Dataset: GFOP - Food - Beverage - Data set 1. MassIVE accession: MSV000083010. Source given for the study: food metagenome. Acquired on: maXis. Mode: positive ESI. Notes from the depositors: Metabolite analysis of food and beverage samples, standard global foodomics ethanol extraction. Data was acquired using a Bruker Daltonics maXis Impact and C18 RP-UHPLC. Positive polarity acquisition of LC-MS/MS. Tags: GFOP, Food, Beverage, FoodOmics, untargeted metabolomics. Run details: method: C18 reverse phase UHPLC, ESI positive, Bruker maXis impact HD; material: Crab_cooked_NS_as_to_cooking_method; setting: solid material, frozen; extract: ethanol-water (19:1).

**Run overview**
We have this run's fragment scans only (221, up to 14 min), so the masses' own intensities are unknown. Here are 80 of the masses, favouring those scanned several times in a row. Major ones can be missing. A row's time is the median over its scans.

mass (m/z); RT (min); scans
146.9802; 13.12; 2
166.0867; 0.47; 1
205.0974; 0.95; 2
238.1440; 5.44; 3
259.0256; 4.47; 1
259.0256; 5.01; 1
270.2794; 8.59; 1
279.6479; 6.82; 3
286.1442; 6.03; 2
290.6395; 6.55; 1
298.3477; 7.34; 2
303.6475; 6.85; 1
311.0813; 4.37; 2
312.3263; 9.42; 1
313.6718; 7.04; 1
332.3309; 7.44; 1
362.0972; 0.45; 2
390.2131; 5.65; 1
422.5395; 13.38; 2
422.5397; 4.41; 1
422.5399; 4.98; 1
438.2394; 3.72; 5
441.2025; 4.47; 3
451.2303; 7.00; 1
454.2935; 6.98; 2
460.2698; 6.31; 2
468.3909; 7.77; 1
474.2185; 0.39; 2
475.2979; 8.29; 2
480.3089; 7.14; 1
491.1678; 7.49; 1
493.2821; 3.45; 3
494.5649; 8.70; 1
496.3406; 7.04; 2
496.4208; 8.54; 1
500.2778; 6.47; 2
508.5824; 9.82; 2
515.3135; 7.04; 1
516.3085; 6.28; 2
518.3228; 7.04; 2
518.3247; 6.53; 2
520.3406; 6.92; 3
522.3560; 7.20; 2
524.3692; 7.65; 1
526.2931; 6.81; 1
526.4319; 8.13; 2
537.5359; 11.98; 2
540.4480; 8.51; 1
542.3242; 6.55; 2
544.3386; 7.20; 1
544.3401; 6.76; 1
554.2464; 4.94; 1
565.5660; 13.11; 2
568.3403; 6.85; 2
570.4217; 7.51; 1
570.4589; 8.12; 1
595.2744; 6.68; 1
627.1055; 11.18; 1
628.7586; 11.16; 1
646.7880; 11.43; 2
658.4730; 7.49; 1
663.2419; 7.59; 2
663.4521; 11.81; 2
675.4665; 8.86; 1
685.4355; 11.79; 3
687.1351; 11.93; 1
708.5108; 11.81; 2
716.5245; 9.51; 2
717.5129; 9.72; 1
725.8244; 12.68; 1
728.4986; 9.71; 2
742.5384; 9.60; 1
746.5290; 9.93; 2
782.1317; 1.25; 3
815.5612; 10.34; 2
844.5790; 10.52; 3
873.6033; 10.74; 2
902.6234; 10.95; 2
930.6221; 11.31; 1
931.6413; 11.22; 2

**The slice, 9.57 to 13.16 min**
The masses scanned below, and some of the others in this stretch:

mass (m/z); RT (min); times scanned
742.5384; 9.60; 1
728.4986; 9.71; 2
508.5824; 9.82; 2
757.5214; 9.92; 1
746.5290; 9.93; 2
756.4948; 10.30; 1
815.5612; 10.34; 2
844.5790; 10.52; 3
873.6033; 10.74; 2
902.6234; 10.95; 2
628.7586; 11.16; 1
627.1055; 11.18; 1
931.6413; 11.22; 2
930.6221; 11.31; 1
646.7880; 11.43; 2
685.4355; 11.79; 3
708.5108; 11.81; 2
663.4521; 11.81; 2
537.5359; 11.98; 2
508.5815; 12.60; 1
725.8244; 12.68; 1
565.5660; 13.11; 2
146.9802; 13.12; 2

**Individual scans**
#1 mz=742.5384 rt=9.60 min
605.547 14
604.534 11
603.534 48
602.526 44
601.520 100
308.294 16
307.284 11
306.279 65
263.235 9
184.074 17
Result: The ion is C41H77NO8P+. A better scan would help confirm this.

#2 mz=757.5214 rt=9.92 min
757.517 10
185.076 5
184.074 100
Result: The ion is C41H75NO9P+. (p = 0.92) Class: Glycerophospholipids. The selected precursor is its M+1 isotope peak.

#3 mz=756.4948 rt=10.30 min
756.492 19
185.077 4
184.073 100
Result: A weak lead: PC 36:8, C44H72NO8P, [M+H-H2O]+. A better scan would help confirm this. (p = 0.68).
Annotated peaks: 184.073: C5H15NO4P+; 756.492: precursor

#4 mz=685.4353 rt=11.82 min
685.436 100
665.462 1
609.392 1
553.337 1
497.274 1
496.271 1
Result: Best ion formula, uncertain: C42H63NaO4P+. Another ion of the same compound would help confirm this.

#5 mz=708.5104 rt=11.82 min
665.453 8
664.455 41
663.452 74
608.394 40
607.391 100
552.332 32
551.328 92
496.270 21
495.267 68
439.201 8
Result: Candidate ion formulas, none certain: C37H76NO7P2+ 0.27. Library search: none.

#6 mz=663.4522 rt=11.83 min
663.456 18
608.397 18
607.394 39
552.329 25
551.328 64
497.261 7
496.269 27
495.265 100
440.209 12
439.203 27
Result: The ion is C42H64O4P+. A better scan would help confirm this.

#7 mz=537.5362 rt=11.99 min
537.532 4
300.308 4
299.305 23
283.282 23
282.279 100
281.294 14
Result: Best ion formula, uncertain: C34H69N2O2+. A better scan would help confirm this.

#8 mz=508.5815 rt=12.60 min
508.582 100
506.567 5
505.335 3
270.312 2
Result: The ion is C35H74N+.

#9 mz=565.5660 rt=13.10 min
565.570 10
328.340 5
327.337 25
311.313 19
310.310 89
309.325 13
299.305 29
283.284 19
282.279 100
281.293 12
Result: Best ion formula, uncertain: C36H73N2O2+. A better scan would help confirm this.

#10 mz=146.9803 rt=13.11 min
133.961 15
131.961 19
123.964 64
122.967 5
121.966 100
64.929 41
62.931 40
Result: Reads as inorganic or metal-containing ion. (p = 0.80)

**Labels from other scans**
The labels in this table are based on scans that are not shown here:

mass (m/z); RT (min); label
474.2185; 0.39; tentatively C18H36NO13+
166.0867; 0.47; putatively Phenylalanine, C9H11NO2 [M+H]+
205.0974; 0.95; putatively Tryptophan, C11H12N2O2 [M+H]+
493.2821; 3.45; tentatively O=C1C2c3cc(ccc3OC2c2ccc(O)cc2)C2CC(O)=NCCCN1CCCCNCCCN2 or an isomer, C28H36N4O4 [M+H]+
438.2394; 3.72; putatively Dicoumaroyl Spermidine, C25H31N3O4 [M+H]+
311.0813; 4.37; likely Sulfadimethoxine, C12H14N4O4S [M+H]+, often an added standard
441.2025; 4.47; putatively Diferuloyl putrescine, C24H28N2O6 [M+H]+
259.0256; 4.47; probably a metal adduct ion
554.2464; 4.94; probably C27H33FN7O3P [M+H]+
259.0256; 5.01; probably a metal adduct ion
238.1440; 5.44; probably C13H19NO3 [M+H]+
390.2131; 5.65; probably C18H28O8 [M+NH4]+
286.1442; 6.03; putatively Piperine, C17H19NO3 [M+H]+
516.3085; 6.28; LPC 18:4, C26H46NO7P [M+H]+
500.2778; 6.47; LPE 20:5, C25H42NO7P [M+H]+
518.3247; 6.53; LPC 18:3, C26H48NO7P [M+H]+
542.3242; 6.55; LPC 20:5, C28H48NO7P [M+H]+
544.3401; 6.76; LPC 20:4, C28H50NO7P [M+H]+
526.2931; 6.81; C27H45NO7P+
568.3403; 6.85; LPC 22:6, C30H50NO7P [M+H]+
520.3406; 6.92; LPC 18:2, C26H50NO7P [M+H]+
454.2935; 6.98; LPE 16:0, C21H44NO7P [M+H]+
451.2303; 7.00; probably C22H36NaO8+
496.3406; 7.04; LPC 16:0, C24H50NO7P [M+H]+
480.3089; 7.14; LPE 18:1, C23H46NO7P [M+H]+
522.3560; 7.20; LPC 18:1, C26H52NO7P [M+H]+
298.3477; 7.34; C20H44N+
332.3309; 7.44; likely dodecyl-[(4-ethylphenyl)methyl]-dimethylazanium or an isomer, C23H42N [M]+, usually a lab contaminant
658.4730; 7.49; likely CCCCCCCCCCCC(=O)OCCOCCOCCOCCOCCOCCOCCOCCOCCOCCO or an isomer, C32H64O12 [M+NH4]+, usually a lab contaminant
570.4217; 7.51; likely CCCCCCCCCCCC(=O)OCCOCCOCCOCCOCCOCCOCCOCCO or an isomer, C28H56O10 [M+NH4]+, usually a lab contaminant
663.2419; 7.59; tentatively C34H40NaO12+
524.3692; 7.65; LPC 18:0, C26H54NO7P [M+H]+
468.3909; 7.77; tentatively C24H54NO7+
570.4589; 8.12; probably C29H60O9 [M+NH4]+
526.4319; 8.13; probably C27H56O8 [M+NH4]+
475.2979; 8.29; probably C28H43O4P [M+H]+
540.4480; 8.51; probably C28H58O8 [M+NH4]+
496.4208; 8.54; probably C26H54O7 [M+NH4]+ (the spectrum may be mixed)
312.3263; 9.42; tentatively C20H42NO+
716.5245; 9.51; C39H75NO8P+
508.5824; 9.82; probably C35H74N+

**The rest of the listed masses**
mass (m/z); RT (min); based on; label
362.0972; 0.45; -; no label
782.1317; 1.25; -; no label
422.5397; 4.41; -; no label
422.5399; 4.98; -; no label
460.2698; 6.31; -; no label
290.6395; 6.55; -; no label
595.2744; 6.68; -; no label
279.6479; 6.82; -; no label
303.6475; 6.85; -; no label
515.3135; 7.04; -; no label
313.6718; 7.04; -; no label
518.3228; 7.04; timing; probably [M+Na]+ of the molecule that gives 496.3406 (LPC 16:0)
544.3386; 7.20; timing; probably [M+Na]+ of the molecule that gives 522.3560 (LPC 18:1)
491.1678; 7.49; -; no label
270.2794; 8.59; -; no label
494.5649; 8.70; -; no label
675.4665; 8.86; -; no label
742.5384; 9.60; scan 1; probably C41H77NO8P+
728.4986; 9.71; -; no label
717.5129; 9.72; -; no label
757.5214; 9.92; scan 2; perhaps an isotope peak of C41H75NO9P+
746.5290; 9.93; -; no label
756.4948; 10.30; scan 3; tentatively PC 36:8, C44H72NO8P [M+H-H2O]+
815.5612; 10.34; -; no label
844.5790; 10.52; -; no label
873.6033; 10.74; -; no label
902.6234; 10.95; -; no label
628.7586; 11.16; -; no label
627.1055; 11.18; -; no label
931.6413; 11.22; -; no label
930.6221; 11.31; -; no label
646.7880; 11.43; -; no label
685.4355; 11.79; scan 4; tentatively C42H63NaO4P+
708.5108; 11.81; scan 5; no label
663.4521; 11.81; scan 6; probably C42H64O4P+
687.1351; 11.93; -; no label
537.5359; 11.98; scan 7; tentatively C34H69N2O2+
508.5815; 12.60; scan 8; probably C35H74N+
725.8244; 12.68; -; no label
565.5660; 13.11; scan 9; tentatively C36H73N2O2+
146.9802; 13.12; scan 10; probably an inorganic or metal-containing ion
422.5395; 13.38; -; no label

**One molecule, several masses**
- At 7.04 min, 2 masses probably come from one molecule, LPC 16:0 (C24H50NO7P): 496.3406 [M+H]+ and 518.3228 [M+Na]+.
- At 7.20 min, 2 masses probably come from one molecule, LPC 18:1 (C26H52NO7P): 522.3560 [M+H]+ and 544.3386 [M+Na]+.